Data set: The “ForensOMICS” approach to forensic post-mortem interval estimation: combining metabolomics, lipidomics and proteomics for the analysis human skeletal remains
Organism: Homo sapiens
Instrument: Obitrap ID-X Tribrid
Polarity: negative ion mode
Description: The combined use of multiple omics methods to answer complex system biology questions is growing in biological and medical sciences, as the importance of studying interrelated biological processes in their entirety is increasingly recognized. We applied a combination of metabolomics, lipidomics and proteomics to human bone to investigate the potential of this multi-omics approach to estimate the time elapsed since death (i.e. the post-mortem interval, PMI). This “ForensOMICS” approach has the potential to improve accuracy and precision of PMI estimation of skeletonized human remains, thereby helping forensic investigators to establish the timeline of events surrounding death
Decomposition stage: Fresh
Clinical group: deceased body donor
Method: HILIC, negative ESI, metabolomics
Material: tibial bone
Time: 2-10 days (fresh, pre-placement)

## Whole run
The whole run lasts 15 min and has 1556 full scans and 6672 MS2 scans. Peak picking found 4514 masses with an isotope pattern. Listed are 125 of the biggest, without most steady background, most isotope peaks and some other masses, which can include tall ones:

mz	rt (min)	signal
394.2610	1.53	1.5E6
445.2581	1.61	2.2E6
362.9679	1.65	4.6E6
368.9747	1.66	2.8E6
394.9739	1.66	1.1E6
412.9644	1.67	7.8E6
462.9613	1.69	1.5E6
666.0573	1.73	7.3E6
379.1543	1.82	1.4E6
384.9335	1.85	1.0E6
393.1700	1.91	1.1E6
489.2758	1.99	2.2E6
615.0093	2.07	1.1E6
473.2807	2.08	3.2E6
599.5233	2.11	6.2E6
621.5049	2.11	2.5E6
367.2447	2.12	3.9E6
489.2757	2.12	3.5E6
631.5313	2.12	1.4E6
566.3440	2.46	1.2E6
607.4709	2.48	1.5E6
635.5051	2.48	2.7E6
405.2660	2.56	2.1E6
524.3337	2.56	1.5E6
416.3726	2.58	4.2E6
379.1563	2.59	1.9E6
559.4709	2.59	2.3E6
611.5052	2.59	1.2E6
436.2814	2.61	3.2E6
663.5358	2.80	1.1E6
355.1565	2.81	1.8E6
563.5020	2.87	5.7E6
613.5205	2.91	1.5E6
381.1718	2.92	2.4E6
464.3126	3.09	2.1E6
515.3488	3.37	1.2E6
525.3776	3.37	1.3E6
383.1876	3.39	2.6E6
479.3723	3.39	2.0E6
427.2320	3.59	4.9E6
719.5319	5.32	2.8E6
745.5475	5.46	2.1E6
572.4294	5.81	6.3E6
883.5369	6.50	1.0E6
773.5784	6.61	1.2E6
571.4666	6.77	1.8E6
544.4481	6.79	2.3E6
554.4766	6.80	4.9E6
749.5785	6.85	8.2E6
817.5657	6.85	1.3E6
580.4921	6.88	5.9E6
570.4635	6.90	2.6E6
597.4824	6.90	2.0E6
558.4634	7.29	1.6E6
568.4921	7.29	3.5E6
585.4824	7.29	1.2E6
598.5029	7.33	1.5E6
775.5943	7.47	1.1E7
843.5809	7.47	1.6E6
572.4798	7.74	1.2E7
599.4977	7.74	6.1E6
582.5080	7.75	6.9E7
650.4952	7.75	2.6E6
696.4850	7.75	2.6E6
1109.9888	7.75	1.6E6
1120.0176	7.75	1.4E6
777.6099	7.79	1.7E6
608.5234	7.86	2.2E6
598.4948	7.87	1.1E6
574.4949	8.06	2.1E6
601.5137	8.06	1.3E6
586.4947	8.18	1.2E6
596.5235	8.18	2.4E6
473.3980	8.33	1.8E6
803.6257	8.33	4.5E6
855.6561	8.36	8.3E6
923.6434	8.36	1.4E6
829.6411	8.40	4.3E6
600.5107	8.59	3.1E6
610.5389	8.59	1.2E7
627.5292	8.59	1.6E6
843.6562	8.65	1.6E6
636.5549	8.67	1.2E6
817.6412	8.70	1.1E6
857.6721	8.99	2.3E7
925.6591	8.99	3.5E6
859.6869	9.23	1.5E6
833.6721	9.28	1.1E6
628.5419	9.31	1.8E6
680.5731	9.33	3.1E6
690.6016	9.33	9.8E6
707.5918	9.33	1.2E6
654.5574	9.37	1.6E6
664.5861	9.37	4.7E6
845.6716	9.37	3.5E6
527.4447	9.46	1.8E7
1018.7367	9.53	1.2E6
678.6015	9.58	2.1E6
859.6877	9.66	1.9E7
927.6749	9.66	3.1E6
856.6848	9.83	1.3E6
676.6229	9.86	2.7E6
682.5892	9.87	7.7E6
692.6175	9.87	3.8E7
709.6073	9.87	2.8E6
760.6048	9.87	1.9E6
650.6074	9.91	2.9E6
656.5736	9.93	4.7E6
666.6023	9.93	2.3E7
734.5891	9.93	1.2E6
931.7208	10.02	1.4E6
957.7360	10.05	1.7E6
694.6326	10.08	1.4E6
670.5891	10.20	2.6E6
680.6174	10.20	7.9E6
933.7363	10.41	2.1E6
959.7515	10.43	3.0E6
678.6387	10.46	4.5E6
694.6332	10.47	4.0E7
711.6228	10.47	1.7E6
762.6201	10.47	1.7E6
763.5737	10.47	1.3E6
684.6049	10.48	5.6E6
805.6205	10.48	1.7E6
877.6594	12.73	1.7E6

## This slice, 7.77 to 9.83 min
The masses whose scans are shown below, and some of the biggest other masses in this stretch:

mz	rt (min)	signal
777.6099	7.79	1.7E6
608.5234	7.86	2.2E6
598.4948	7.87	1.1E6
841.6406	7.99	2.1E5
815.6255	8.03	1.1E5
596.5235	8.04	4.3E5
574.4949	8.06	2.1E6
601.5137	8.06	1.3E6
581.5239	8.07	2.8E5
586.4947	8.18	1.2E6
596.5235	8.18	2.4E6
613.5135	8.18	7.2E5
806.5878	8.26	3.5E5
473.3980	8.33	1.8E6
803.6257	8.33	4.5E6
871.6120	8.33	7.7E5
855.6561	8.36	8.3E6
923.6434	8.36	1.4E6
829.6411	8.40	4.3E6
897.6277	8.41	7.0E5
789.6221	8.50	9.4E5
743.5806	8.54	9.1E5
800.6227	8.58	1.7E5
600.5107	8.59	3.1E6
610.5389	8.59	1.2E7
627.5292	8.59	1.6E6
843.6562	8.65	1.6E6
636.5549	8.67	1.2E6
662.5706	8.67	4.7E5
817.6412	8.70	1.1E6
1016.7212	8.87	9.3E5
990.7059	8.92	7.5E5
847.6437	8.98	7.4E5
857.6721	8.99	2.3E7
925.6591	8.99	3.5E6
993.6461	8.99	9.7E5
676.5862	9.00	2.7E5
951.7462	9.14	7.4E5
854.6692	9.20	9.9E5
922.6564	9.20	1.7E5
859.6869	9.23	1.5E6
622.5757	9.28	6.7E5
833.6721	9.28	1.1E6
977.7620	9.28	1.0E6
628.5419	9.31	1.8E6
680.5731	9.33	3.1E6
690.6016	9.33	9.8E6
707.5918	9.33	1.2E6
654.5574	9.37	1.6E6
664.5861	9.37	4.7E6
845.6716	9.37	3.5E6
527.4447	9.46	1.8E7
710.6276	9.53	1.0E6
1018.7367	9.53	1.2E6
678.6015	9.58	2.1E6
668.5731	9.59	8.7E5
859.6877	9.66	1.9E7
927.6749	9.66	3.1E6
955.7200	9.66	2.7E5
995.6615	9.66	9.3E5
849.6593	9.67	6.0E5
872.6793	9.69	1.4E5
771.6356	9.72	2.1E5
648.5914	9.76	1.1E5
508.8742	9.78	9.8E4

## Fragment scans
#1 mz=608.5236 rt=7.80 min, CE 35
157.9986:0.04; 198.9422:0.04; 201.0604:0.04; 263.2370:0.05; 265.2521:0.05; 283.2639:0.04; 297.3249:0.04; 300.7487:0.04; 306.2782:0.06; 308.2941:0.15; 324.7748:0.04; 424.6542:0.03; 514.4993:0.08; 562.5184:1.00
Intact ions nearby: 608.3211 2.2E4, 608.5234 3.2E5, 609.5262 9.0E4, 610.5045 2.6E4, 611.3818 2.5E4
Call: Composition C37H70NO5-; not identified further. Estimated probability 1.00.
Assigned peaks: 263.2370 C18H31O-; 265.2521 C18H33O-; 306.2782 C20H36NO-; 308.2941 C20H38NO-; 514.4993 C35H64NO- (C2H6O4 lost); 562.5184 C36H68NO3- (CH2O2 lost)

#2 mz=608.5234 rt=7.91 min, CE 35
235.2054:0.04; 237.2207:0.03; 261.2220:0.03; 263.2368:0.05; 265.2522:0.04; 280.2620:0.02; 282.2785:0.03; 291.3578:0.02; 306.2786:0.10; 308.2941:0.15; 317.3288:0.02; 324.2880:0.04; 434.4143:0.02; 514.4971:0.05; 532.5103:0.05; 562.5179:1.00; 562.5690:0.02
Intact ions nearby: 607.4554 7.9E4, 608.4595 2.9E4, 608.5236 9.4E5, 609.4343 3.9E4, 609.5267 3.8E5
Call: Composition C37H70NO5-; not identified further. Estimated probability 1.00.
Assigned peaks: 263.2368 C18H31O-; 265.2522 C18H33O-; 306.2786 C20H36NO-; 308.2941 C20H38NO-; 514.4971 C35H64NO- (C2H6O4 lost); 532.5103 C35H66NO2- (C2H4O3 lost); 562.5179 C36H68NO3- (CH2O2 lost)

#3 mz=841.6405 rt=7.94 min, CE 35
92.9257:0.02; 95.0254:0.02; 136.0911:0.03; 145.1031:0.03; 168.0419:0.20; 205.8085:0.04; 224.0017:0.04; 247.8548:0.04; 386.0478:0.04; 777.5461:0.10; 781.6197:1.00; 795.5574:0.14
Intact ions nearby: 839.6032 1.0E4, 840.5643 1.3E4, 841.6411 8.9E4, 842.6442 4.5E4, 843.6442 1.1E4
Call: Composition C47H90N2O8P-; not identified further. Estimated probability 0.99.
Assigned peaks: 168.0419 C4H11NO4P-; 781.6197 C45H86N2O6P- (C2H4O2 lost)

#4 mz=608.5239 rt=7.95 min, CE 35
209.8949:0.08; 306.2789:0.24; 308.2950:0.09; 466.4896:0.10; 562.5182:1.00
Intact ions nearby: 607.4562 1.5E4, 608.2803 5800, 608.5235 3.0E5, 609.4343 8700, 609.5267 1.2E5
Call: Composition C37H70NO5-; not identified further. Estimated probability 0.95.
Assigned peaks: 306.2789 C20H36NO-; 308.2950 C20H38NO-; 562.5182 C36H68NO3- (CH2O2 lost)

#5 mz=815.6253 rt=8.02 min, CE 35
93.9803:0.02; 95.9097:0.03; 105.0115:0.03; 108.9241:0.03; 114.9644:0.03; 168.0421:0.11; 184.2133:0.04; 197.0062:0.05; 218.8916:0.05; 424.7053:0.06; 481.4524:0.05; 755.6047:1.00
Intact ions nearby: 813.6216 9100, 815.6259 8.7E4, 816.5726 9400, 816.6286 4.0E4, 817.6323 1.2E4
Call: Level 3: SM 39:2;O2 | C44H87N2O6P | [M+HCOO]-. Sum composition; the individual chains are not resolved.
Assigned peaks: 168.0421 C4H11NO4P-; 755.6047 C43H84N2O6P- (C2H4O2 lost)

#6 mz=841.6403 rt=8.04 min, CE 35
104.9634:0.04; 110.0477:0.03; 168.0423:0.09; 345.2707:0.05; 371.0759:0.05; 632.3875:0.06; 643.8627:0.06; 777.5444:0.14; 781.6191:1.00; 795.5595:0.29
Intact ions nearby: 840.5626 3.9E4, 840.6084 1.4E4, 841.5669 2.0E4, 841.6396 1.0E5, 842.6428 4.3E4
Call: Composition C47H90N2O8P-; not identified further. Estimated probability 0.99.
Assigned peaks: 168.0423 C4H11NO4P-; 781.6191 C45H86N2O6P- (C2H4O2 lost)

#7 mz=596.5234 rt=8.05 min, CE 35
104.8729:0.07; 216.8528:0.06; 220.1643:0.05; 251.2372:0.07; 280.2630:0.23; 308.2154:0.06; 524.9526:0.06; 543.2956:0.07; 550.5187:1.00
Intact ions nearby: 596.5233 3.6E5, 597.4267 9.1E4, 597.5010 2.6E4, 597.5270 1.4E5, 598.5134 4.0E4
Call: Composition C36H70NO5-; not identified further. Estimated probability 1.00. Likely class: Sphingolipids.
Assigned peaks: 251.2372 C17H31O-; 280.2630 C18H34NO-; 550.5187 C35H68NO3- (CH2O2 lost)

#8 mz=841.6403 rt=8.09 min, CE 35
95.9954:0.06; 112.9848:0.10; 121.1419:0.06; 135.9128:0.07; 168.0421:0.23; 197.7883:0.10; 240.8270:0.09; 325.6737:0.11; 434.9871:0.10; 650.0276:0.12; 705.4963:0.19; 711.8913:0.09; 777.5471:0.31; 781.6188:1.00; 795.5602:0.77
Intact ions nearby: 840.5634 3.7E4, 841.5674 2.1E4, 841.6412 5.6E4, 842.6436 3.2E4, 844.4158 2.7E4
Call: Level 4: C47H90N2O8P-.
Assigned peaks: 168.0421 C4H11NO4P-; 781.6188 C45H86N2O6P- (C2H4O2 lost)

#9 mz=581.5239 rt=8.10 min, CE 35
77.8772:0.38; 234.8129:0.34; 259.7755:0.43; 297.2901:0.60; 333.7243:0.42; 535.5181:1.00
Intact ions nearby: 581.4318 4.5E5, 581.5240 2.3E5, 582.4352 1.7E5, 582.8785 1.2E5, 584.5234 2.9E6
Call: Composition C35H69N2O4-; not identified further. Estimated probability 0.98.
Assigned peaks: 297.2901 C18H37N2O-; 535.5181 C34H67N2O2- (CH2O2 lost)

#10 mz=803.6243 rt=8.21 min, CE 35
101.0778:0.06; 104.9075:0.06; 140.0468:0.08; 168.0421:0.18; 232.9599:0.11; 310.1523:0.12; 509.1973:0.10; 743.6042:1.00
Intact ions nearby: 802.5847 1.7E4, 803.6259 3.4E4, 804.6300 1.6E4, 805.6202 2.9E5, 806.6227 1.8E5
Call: SM 38:1;O2, C43H87N2O6P, [M+HCOO]-; sphingomyelin by its class-specific fragments.
Assigned peaks: 140.0468 C3H11NO3P-; 168.0421 C4H11NO4P-; 743.6042 C42H84N2O6P- (C2H4O2 lost)

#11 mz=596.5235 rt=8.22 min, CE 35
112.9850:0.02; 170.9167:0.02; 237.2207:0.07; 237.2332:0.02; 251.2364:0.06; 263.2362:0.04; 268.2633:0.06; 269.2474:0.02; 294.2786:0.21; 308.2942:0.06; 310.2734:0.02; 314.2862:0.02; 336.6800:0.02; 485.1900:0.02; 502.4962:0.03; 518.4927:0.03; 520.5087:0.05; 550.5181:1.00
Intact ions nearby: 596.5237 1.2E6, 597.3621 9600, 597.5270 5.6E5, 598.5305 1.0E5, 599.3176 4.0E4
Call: [M+HCOO]- of C35H69NO3. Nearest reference: Cer 35:1;O2; the fit is partial. Only the total of carbons and double bonds is known. (ceramide).
Assigned peaks: 237.2207 C16H29O-; 251.2364 C17H31O-; 263.2362 C18H31O-; 268.2633 C17H34NO-; 269.2474 C17H33O2-; 294.2786 C19H36NO-; 502.4962 C34H64NO- (C2H6O4 lost); 550.5181 C35H68NO3- (CH2O2 lost)

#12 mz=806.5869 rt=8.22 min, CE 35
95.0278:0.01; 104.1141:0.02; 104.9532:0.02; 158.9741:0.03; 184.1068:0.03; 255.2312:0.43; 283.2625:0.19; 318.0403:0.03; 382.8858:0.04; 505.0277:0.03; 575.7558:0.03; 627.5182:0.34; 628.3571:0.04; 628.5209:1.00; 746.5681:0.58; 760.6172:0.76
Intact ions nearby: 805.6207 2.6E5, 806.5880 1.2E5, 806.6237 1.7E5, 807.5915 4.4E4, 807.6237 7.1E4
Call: [M+HCOO]- of PC 34:0, C42H84NO8P. Estimated probability 0.95.
Assigned peaks: 255.2312 C16H31O2-; 283.2625 C18H35O2-; 627.5182 C37H71O7- (C6H14NO3P lost); 746.5681 C41H81NO8P- (C2H4O2 lost)

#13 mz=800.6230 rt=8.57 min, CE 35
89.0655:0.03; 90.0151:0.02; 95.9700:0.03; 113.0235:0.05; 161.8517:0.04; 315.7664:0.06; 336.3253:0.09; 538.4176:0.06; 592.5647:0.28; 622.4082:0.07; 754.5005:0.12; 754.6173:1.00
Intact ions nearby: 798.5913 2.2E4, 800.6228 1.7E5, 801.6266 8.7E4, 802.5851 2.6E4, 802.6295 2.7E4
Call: Composition C45H86NO10-; not identified further. Estimated probability 1.00. Likely class: Sphingolipids.
Assigned peaks: 113.0235 C5H5O3-; 336.3253 C22H42NO-; 592.5647 C38H74NO3-; 754.6173 C44H84NO8- (CH2O2 lost)

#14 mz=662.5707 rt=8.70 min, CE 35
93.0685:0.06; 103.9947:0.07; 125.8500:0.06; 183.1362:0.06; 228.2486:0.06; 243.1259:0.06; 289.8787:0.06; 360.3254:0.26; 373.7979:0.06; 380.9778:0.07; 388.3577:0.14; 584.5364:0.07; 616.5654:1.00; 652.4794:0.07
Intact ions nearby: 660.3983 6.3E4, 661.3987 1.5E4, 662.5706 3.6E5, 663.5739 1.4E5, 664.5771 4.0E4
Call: Composition C41H76NO5-; not identified further. Estimated probability 0.97. Likely class: Sphingolipids.
Assigned peaks: 360.3254 C24H42NO-; 388.3577 C26H46NO-; 584.5364 C39H70NO2- (C2H6O3 lost); 616.5654 C40H74NO3- (CH2O2 lost)

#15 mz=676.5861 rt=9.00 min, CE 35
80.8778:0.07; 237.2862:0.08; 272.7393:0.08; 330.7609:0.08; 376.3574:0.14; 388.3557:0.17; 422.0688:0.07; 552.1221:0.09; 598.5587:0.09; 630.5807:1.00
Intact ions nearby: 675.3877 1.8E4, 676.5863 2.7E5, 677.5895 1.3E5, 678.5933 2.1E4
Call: Composition C42H78NO5-; not identified further. Estimated probability 1.00. Likely class: Sphingolipids.
Assigned peaks: 376.3574 C25H46NO-; 388.3557 C26H46NO-; 598.5587 C40H72NO2- (C2H6O3 lost); 630.5807 C41H76NO3- (CH2O2 lost)

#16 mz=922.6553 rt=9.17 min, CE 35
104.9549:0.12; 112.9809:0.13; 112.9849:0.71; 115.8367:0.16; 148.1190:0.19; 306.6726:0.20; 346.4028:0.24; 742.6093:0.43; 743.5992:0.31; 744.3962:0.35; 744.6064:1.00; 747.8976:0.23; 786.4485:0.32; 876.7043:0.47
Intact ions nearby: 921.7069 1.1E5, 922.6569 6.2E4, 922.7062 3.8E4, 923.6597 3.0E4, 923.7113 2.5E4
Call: Composition C50H93NNaO12-; not identified further. Another ion of the same compound would help confirm this. Estimated probability 0.97.
Assigned peaks: 112.9849 C2H2NaO4-

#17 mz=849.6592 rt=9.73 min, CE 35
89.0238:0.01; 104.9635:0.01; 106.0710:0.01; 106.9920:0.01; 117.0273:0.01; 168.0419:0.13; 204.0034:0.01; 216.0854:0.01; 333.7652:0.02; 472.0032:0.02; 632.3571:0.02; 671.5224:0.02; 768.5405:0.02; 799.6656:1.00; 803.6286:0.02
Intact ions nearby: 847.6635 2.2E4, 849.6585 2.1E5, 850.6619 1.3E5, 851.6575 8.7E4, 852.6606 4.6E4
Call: A weak lead: SM 42:1;O2, C47H95N2O6P, [M+Cl]-. Estimated probability 0.61.

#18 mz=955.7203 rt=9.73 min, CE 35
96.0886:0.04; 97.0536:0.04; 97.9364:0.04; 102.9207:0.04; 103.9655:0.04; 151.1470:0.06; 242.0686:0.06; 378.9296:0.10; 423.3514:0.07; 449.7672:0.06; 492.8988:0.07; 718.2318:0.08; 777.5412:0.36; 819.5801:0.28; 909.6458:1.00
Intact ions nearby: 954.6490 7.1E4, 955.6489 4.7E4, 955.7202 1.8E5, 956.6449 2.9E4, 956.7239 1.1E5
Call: Ion formula probably C56H100NaO10-. Another ion of the same compound would help confirm this. Some main peaks are unassigned, so the spectrum may be mixed.

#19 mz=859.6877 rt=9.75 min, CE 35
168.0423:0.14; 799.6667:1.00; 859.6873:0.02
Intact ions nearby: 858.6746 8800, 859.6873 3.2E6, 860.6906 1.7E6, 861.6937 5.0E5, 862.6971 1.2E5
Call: Elutes with scan 17, and together they fit one molecule, C47H95N2O6P, as [M+Cl]- there and [M+HCOO]- here. The ion is then C48H96N2O8P-.
Assigned peaks: 168.0423 C4H11NO4P-; 799.6667 C46H92N2O6P- (C2H4O2 lost); 859.6873 precursor

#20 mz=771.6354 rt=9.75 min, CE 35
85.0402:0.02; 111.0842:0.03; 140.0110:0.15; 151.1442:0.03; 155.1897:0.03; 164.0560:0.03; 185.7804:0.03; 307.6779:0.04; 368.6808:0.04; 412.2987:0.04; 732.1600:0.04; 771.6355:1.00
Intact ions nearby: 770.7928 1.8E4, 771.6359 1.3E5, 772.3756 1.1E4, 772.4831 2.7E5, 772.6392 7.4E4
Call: A weak lead: PE-Cer 42:1;O2, C44H89N2O6P, [M-H]-.

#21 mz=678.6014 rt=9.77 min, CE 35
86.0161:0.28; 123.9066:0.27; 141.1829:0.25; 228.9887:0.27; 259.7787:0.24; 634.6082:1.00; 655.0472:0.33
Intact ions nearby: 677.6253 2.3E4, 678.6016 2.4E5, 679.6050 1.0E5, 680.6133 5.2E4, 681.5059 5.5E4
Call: Ion formula probably C42H80NO5-. A better scan would help confirm this. Some main peaks are unassigned, so the spectrum may be mixed.

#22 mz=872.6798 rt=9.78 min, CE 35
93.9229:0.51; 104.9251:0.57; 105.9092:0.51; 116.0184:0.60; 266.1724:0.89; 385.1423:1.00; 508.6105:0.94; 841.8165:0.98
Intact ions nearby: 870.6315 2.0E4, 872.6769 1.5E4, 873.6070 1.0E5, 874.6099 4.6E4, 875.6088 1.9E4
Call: Ion formula probably C49H94NO11-. A better scan would help confirm this. Some main peaks are unassigned, so the spectrum may be mixed.

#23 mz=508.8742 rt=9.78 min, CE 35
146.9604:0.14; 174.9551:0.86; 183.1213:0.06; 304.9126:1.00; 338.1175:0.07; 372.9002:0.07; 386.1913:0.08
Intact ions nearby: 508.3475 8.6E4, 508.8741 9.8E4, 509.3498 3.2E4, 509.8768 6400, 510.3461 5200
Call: Reads as inorganic or metal-containing ion. Estimated probability 0.80. The spectrum may be mixed.

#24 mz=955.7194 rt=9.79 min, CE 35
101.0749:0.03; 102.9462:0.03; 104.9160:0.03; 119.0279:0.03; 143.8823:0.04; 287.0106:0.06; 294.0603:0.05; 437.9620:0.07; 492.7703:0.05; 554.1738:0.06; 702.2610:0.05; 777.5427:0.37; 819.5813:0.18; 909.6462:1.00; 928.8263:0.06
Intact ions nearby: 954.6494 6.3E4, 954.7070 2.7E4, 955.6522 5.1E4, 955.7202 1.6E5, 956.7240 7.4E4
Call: Ion formula probably C56H100NaO10-. Another ion of the same compound would help confirm this. Some main peaks are unassigned, so the spectrum may be mixed.

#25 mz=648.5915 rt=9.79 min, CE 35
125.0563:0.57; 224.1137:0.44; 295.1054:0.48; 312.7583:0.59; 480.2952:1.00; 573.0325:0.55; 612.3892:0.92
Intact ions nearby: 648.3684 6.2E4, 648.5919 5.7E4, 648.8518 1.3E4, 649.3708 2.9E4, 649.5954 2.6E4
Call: Ion formula probably C41H78NO4-. Another ion of the same compound would help confirm this. Some main peaks are unassigned, so the spectrum may be mixed. The spectrum may be mixed.

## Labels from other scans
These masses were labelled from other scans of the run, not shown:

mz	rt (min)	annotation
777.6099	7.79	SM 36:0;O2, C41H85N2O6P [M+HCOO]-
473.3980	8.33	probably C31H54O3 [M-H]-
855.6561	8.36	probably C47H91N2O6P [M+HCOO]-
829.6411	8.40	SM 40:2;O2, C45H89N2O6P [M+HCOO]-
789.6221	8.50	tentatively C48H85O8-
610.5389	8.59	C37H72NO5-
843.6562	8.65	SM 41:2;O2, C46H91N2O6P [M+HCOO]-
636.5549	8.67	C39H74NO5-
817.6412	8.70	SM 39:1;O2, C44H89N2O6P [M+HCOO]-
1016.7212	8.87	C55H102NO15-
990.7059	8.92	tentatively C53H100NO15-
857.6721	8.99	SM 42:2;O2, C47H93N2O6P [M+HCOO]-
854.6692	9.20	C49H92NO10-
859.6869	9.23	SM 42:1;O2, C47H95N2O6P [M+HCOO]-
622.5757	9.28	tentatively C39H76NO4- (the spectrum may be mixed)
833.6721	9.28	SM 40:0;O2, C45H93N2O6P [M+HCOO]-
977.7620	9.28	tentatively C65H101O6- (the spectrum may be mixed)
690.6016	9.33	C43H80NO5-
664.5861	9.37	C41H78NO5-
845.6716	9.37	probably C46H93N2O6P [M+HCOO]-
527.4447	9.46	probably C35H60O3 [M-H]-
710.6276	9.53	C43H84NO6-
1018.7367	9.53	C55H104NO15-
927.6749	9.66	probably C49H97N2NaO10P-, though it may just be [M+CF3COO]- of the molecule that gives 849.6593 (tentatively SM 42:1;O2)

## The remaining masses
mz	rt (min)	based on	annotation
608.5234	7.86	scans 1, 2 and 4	C37H70NO5-
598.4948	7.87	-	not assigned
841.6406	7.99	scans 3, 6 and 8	C47H90N2O8P-
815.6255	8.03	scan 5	SM 39:2;O2, C44H87N2O6P [M+HCOO]-
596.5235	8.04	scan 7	C36H70NO5-
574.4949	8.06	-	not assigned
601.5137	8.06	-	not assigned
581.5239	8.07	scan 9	C35H69N2O4-
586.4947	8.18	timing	probably [M+Cl]- of the molecule that gives 596.5235 (tentatively Cer 35:1;O2 or an isomer)
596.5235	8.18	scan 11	tentatively Cer 35:1;O2 or an isomer, C35H69NO3 [M+HCOO]-
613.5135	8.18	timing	probably [M+NO3]- of the molecule that gives 596.5235 (tentatively Cer 35:1;O2 or an isomer)
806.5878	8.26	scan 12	PC 34:0, C42H84NO8P [M+HCOO]-
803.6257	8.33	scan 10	SM 38:1;O2, C43H87N2O6P [M+HCOO]-
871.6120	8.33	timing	probably [M+HCOO+HCOONa]- of the molecule that gives 803.6257 (SM 38:1;O2)
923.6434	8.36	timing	probably [M+HCOO+HCOONa]- of the molecule that gives 855.6561 (C47H91N2O6P)
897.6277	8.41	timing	probably [M+HCOO+HCOONa]- of the molecule that gives 829.6411 (SM 40:2;O2)
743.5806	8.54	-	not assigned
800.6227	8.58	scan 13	C45H86NO10-
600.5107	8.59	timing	probably [M+Cl]- of the molecule that gives 610.5389 (C36H71NO3)
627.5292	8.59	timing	probably [M+NO3]- of the molecule that gives 610.5389 (C36H71NO3)
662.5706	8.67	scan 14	C41H76NO5-
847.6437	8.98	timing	probably [M+Cl]- of the molecule that gives 857.6721 (SM 42:2;O2)
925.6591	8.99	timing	probably [M+HCOO+HCOONa]- of the molecule that gives 857.6721 (SM 42:2;O2)
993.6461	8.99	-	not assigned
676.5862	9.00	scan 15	C42H78NO5-
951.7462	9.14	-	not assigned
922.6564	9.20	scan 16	probably C50H93NNaO12-
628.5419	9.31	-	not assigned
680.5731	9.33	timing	probably [M+Cl]- of the molecule that gives 690.6016 (C42H79NO3)
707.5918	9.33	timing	probably [M+NO3]- of the molecule that gives 690.6016 (C42H79NO3)
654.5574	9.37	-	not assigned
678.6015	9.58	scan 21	tentatively C42H80NO5- (the spectrum may be mixed)
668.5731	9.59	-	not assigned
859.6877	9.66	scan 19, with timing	probably [M+HCOO]- of the molecule that gives 849.6593 (tentatively SM 42:1;O2)
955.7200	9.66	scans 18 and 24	tentatively C56H100NaO10- (the spectrum may be mixed)
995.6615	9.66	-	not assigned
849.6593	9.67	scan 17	tentatively SM 42:1;O2, C47H95N2O6P [M+Cl]-
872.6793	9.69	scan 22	tentatively C49H94NO11- (the spectrum may be mixed)
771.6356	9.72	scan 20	tentatively PE-Cer 42:1;O2, C44H89N2O6P [M-H]-
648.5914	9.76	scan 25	tentatively C41H78NO4- (the spectrum may be mixed)
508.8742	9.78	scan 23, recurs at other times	probably an inorganic or metal-containing ion (perhaps background, or a peak's tail)

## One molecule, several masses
- At 8.18 min, 3 masses probably come from one molecule, tentatively Cer 35:1;O2 or an isomer (C35H69NO3): 596.5235 [M+HCOO]-, 586.4947 [M+Cl]- and 613.5135 [M+NO3]-.
- At 8.33 min, 2 masses probably come from one molecule, SM 38:1;O2 (C43H87N2O6P): 803.6257 [M+HCOO]- and 871.6120 [M+HCOO+HCOONa]-.
- At 8.36 min, 2 masses probably come from one molecule, C47H91N2O6P: 855.6561 [M+HCOO]- and 923.6434 [M+HCOO+HCOONa]-.
- At 8.40 min, 2 masses probably come from one molecule, SM 40:2;O2 (C45H89N2O6P): 829.6411 [M+HCOO]- and 897.6277 [M+HCOO+HCOONa]-.
- At 8.59 min, 3 masses probably come from one molecule, C36H71NO3: 610.5389 [M+HCOO]-, 600.5107 [M+Cl]- and 627.5292 [M+NO3]-.
- At 8.99 min, 3 masses probably come from one molecule, SM 42:2;O2 (C47H93N2O6P): 857.6721 [M+HCOO]-, 847.6437 [M+Cl]- and 925.6591 [M+HCOO+HCOONa]-.
- At 9.33 min, 3 masses probably come from one molecule, C42H79NO3: 690.6016 [M+HCOO]-, 680.5731 [M+Cl]- and 707.5918 [M+NO3]-.
- At 9.67 min, 2 masses probably come from one molecule, tentatively SM 42:1;O2 (C47H95N2O6P): 849.6593 [M+Cl]- and 859.6877 [M+HCOO]-.